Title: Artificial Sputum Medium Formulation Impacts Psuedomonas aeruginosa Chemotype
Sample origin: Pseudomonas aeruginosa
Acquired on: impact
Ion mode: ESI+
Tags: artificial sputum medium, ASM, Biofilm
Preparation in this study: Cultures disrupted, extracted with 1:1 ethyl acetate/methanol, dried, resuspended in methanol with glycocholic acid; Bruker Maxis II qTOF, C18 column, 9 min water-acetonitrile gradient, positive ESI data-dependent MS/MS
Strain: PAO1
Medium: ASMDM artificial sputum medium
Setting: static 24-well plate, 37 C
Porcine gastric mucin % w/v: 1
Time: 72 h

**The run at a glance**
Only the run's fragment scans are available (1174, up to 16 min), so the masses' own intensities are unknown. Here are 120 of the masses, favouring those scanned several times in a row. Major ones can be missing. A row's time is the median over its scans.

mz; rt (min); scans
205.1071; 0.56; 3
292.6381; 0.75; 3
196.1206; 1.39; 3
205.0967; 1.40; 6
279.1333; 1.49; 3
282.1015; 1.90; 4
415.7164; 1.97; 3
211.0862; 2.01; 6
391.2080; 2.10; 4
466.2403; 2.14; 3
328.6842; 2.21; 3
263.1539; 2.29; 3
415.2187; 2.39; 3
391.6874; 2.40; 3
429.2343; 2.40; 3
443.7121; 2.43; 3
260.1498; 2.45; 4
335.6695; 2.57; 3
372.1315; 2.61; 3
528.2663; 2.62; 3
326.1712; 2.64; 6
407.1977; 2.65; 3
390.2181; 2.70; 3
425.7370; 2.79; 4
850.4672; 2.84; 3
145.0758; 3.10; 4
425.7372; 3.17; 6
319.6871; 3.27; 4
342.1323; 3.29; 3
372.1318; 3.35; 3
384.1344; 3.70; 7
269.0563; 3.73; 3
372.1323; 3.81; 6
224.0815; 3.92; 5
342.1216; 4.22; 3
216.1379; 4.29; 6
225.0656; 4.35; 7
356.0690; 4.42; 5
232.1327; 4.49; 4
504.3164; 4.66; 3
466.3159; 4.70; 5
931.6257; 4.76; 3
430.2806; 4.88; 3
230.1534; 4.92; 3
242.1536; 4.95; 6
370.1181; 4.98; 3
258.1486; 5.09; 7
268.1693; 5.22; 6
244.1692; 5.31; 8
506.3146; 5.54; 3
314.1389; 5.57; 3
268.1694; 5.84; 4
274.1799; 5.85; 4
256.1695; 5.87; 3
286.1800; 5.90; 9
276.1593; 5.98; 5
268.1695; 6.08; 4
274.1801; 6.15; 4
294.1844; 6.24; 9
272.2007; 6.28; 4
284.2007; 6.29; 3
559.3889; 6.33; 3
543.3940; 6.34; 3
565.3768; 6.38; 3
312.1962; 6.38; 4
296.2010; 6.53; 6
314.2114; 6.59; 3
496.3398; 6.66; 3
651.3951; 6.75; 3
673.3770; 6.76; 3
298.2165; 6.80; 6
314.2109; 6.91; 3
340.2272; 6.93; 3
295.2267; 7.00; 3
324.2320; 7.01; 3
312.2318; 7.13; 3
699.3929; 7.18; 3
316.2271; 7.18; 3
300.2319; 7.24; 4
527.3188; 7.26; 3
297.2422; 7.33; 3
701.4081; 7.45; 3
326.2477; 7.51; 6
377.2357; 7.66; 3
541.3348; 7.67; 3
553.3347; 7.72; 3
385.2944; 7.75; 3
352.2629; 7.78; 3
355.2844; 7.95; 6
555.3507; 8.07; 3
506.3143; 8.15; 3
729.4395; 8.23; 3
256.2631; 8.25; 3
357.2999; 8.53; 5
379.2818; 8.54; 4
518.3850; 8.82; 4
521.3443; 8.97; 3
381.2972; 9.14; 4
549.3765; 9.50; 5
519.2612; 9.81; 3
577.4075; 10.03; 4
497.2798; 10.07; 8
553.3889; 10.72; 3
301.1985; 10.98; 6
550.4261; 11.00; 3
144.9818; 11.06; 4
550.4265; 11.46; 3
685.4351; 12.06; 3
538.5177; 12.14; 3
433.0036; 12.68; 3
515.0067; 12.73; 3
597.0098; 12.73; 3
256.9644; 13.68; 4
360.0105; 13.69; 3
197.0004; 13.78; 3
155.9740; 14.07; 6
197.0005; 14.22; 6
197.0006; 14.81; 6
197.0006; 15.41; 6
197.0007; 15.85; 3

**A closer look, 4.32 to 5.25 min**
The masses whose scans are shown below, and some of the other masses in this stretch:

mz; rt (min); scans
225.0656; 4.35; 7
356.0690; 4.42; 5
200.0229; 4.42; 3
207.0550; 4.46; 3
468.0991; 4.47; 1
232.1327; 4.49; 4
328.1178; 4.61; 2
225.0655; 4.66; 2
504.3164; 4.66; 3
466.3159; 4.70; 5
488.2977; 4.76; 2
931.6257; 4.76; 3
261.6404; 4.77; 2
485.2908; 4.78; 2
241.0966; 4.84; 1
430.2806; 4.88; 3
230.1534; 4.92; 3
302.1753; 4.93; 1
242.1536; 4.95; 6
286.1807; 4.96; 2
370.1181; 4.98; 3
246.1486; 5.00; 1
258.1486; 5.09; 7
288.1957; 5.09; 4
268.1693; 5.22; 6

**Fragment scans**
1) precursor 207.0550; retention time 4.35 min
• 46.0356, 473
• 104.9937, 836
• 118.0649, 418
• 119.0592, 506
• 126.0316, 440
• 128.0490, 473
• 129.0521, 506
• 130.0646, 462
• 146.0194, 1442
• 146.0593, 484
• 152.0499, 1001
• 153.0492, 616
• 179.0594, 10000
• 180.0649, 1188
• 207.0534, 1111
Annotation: Tentatively phenazine-1-carboxylic acid, O=C(O)c1cccc2nc3ccccc3nc12 (C13H8N2O2, [M+H-H2O]+). This scan alone may not settle the call.
Peak formulas, by exact mass: m/z 152.0499 C11H6N+; m/z 179.0594 C12H7N2+; m/z 207.0534 C13H7N2O+ precursor
Structure candidates for C13H8N2O2 [M+H-H2O]+, most likely first: phenazine-1-carboxylic acid, O=C(O)c1cccc2nc3ccccc3nc12 (0.63); phenazin-1-yl formate, O=COc1cccc2nc3ccccc3nc12 (0.09); none of these (0.28)

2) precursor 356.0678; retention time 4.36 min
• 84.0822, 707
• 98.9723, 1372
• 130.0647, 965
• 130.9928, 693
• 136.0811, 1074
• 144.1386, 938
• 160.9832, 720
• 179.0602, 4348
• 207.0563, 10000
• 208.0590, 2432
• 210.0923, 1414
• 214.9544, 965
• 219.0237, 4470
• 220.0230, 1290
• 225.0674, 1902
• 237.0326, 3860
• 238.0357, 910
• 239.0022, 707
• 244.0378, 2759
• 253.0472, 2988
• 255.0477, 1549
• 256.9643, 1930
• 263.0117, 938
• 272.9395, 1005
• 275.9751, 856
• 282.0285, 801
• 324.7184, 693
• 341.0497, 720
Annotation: Small ions: 144.1386 C8H18NO+, 130.0647 C9H8N+.

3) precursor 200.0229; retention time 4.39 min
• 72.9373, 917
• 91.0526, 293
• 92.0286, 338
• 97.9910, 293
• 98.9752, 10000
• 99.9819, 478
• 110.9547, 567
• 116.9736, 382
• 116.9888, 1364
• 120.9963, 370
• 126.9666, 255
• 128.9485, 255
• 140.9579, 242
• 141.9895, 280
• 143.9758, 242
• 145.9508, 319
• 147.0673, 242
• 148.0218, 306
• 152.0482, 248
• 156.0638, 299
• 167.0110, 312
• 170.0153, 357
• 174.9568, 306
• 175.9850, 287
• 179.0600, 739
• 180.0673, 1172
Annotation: Reads as inorganic or metal-containing ion.

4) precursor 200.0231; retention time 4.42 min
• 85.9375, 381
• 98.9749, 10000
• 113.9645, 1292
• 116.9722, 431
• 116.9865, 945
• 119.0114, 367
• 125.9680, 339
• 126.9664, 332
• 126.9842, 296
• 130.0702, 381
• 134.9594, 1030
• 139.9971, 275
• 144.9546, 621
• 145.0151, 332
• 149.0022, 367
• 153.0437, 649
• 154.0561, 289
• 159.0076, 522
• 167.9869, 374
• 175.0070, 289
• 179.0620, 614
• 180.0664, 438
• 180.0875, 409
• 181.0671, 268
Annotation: Reads as inorganic or metal-containing ion.

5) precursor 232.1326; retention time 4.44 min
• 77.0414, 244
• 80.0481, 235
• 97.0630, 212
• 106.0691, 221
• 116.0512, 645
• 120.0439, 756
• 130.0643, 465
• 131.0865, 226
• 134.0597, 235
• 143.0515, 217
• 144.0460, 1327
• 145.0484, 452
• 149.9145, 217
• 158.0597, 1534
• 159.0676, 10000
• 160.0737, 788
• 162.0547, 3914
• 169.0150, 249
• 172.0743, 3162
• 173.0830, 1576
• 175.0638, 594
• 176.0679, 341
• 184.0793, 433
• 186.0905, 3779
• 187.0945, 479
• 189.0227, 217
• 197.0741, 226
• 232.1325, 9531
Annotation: Tentatively 1-hydroxy-2-pentylquinolin-4-one, CCCCCc1cc(=O)c2ccccc2n1O (C14H17NO2, [M+H]+). Class: Quinolines and derivatives.
Peak formulas, by exact mass: m/z 120.0439 C7H6NO+; m/z 130.0643 C9H8N+; m/z 158.0597 C10H8NO+; m/z 159.0676 C10H9NO+•; m/z 162.0547 C9H8NO2+; m/z 173.0830 C11H11NO+•; m/z 186.0905 C12H12NO+; m/z 232.1325 C14H18NO2+ precursor
Structure candidates for C14H17NO2 [M+H]+, most likely first: 1-hydroxy-2-pentylquinolin-4-one, CCCCCc1cc(=O)c2ccccc2n1O (0.58); none of these (0.42)

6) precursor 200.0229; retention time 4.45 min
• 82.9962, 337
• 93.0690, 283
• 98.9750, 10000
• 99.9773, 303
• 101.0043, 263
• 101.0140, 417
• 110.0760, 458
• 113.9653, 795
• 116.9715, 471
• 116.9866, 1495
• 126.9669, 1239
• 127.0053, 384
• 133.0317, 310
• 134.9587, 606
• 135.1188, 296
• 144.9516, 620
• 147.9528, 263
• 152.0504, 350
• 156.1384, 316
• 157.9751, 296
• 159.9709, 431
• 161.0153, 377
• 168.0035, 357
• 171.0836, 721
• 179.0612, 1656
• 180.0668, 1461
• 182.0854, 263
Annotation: Reads as inorganic or metal-containing ion.

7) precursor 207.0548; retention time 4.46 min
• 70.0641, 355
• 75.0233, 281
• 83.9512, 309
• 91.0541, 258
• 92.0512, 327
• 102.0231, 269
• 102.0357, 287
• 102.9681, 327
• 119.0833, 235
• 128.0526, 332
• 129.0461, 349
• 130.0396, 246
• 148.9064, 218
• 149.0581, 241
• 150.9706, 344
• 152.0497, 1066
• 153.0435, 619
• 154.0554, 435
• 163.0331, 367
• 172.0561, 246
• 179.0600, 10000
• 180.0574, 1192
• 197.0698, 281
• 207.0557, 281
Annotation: The ion is C13H7N2O+. Class: Diazanaphthalenes. This scan alone may not settle the call.
Peak formulas, by exact mass: m/z 152.0497 C11H6N+; m/z 179.0600 C12H7N2+; m/z 207.0557 C13H7N2O+ precursor

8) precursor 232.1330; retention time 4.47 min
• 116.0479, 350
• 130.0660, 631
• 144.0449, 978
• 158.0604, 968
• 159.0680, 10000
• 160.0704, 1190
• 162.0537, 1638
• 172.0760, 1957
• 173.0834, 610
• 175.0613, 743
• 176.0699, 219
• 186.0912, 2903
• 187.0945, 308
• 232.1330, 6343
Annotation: Tentatively 1-hydroxy-2-pentylquinolin-4-one, CCCCCc1cc(=O)c2ccccc2n1O (C14H17NO2, [M+H]+). Class: Quinolines and derivatives.
Peak formulas, by exact mass: m/z 144.0449 C9H6NO+; m/z 158.0604 C10H8NO+; m/z 159.0680 C10H9NO+•; m/z 162.0537 C9H8NO2+; m/z 172.0760 C11H10NO+; m/z 186.0912 C12H12NO+; m/z 232.1330 C14H18NO2+ precursor
Structure candidates for C14H17NO2 [M+H]+, most likely first: 1-hydroxy-2-pentylquinolin-4-one, CCCCCc1cc(=O)c2ccccc2n1O (0.59); none of these (0.41)

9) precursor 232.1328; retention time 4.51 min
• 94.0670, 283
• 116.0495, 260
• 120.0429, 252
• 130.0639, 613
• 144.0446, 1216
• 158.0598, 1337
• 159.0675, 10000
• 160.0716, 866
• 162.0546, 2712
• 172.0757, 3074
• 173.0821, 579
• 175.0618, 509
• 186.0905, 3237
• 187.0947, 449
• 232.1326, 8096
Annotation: Tentatively 1-hydroxy-2-pentylquinolin-4-one, CCCCCc1cc(=O)c2ccccc2n1O (C14H17NO2, [M+H]+).
Peak formulas, by exact mass: m/z 130.0639 C9H8N+; m/z 144.0446 C9H6NO+; m/z 158.0598 C10H8NO+; m/z 159.0675 C10H9NO+•; m/z 162.0546 C9H8NO2+; m/z 172.0757 C11H10NO+; m/z 186.0905 C12H12NO+; m/z 232.1326 C14H18NO2+ precursor
Structure candidates for C14H17NO2 [M+H]+, most likely first: 1-hydroxy-2-pentylquinolin-4-one, CCCCCc1cc(=O)c2ccccc2n1O (0.59); none of these (0.41)

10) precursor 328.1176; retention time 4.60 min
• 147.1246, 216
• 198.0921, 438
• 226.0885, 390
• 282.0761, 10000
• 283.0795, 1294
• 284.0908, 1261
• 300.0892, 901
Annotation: The ion is C18H18NO5+. This scan alone may not settle the call.
Peak formulas, by exact mass: m/z 282.0761 C16H12NO4+; m/z 284.0908 C16H14NO4+

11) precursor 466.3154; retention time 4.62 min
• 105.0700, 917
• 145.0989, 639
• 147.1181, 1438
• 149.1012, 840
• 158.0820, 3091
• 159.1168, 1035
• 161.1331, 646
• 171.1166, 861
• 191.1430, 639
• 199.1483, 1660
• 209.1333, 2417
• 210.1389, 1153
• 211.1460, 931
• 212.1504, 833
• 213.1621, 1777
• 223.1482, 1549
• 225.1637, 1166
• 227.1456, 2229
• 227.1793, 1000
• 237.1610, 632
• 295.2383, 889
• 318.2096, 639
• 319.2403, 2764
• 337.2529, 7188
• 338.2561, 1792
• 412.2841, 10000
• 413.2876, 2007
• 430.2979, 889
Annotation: [M+H]+ of C26H43NO6, probably glycocholic acid, CC(CCC(=O)NCC(=O)O)C1CCC2C3C(O)CC4CC(O)CCC4(C)C3CC(O)C12C. Class: Steroids and steroid derivatives.
Peak formulas, by exact mass: m/z 105.0700 C8H9+; m/z 159.1168 C12H15+; m/z 161.1331 C12H17+; m/z 171.1166 C13H15+; m/z 191.1430 C13H19O+; m/z 199.1483 C15H19+; m/z 223.1482 C17H19+; m/z 225.1637 C17H21+; m/z 227.1793 C17H23+; m/z 319.2403 C24H31+; m/z 337.2529 C24H33O+; m/z 412.2841 C26H38NO3+
Structure candidates for C26H43NO6 [M+H]+, most likely first: glycocholic acid, CC(CCC(=O)NCC(=O)O)C1CCC2C3C(O)CC4CC(O)CCC4(C)C3CC(O)C12C (0.87); none of these (0.13)

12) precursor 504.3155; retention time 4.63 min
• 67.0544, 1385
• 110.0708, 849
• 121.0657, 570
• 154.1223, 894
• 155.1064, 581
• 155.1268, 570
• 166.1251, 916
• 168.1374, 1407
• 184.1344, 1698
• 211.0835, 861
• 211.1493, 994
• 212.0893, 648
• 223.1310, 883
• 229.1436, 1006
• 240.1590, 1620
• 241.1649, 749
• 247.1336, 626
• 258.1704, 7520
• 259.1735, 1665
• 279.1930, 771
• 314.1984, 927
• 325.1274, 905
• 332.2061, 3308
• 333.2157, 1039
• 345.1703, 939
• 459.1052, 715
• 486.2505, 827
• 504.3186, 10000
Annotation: Small ions: 155.1064 C9H15O2+, 154.1223 C9H16NO+, 110.0708 C5H8N3+, 67.0544 C5H7+.

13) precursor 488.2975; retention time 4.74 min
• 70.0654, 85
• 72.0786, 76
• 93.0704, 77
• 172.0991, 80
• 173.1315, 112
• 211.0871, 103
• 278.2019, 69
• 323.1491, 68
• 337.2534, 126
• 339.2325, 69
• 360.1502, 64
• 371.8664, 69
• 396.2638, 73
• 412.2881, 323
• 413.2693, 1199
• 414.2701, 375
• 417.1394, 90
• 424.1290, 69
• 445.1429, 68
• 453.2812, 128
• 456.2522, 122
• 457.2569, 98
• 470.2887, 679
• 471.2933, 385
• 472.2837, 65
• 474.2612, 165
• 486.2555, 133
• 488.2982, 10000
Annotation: Comes out with scan 11, and together they fit one molecule, C26H43NO6, as [M+H]+ there and [M+Na]+ here. [M+Na]+ of C26H43NO6; a weak lead is glycocholic acid, CC(CCC(=O)NCC(=O)O)C1CCC2C3C(O)CC4CC(O)CCC4(C)C3CC(O)C12C or something close to it.

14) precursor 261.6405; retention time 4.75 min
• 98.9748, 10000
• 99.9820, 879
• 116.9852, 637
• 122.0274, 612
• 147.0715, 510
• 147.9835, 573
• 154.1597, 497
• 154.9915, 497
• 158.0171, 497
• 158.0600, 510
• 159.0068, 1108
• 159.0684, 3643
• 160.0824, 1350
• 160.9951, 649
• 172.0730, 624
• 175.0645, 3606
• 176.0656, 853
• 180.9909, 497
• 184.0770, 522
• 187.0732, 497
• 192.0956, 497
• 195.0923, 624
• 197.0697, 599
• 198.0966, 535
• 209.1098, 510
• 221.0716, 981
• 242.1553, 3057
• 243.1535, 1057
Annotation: Reads as inorganic or metal-containing ion. This scan alone may not settle the call.

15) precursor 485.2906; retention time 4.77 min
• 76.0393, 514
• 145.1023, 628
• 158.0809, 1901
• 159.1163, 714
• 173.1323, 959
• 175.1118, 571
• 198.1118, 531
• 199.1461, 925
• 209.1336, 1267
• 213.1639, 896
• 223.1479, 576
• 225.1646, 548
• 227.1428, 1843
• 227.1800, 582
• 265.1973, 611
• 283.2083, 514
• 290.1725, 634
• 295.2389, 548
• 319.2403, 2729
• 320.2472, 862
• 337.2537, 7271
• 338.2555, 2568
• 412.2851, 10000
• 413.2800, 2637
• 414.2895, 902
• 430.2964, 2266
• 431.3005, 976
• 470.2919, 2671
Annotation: Best ion formula, uncertain: C29H41O6+. The call may need more than this one scan.

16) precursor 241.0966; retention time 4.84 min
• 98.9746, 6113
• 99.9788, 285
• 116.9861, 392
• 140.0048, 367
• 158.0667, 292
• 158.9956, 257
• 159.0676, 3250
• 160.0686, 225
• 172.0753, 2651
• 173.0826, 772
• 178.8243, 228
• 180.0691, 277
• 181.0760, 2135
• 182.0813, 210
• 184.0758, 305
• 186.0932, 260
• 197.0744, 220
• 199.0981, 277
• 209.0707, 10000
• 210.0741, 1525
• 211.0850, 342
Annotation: Best ion formula, uncertain: C14H13N2O2+.
Peak formulas, by exact mass: m/z 159.0676 C10H9NO+•; m/z 172.0753 C11H10NO+; m/z 181.0760 C12H9N2+; m/z 209.0707 C13H9N2O+
Structure candidates for C14H12N2O2 [M+H]+, most likely first: methyl 5,10-dihydrophenazine-1-carboxylate, COC(=O)c1cccc2c1Nc1ccccc1N2 (0.06); methyl (E)-2-cyano-3-(1-methylindol-3-yl)prop-2-enoate, COC(=O)C(C#N)=Cc1cn(C)c2ccccc12 (0.04); none of these (0.90)

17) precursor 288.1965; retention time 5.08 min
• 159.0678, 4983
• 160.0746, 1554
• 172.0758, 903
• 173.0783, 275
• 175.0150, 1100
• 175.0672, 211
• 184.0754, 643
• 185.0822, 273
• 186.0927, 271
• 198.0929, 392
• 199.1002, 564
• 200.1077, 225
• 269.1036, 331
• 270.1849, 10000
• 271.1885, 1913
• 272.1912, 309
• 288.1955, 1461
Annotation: Best ion formula, uncertain: C18H26NO2+. This scan alone may not settle the call.
Peak formulas, by exact mass: m/z 159.0678 C10H9NO+•; m/z 160.0746 C10H10NO+; m/z 172.0758 C11H10NO+; m/z 270.1849 C18H24NO+; m/z 288.1955 C18H26NO2+ precursor

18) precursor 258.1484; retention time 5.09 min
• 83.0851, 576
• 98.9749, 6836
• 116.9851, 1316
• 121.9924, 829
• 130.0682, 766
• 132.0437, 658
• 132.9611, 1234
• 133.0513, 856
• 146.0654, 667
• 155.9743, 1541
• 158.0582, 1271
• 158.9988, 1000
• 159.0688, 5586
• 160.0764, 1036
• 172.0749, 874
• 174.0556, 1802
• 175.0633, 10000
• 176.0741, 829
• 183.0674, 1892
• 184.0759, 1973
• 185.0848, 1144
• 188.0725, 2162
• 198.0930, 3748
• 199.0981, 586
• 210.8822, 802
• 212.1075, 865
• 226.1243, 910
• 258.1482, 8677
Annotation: Best ion formula, uncertain: C16H20NO2+. This scan alone may not settle the call.

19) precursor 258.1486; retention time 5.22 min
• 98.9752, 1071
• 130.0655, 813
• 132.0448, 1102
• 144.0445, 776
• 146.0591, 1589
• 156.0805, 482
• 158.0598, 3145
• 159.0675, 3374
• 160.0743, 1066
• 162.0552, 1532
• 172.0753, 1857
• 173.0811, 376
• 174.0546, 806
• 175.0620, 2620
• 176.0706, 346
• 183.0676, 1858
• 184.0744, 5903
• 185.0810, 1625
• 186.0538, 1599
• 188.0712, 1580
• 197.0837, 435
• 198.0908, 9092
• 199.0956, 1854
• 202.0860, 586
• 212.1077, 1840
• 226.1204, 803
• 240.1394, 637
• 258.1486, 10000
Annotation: Mass differences fit C2H6O to 212.1077. Small ions: 156.0805 C11H10N+.

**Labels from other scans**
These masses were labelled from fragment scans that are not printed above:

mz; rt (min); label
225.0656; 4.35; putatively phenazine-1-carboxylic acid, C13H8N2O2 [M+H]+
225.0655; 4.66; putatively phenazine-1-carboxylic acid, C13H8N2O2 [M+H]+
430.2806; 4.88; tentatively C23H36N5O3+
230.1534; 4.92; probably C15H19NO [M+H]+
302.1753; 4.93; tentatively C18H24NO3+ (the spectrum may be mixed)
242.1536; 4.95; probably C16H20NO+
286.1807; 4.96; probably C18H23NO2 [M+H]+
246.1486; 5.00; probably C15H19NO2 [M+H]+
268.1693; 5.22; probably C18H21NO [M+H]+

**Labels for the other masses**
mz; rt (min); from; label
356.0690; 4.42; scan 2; unassigned
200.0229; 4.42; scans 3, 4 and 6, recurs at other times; probably an inorganic or metal-containing ion (perhaps background, or a peak's tail)
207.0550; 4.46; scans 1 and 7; tentatively phenazine-1-carboxylic acid, C13H8N2O2 [M+H-H2O]+
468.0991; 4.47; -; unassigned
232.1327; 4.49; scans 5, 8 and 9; tentatively 1-hydroxy-2-pentylquinolin-4-one, C14H17NO2 [M+H]+
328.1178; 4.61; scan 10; probably C18H18NO5+
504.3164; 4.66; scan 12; unassigned
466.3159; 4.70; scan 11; likely glycocholic acid, C26H43NO6 [M+H]+
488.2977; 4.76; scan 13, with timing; probably [M+Na]+ of the molecule that gives 466.3159 (likely glycocholic acid)
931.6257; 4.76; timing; probably [2M+H]+ of the molecule that gives 466.3159 (likely glycocholic acid)
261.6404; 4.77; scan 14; probably an inorganic or metal-containing ion
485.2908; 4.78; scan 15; tentatively C29H41O6+
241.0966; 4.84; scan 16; tentatively C14H13N2O2+
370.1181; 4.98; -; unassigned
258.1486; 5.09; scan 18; tentatively C16H20NO2+
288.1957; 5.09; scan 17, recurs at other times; tentatively C18H26NO2+ (perhaps background, or a peak's tail)

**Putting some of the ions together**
- At 4.70 min, 3 masses probably come from one molecule, likely glycocholic acid (C26H43NO6): 466.3159 [M+H]+, 488.2977 [M+Na]+ and 931.6257 [2M+H]+.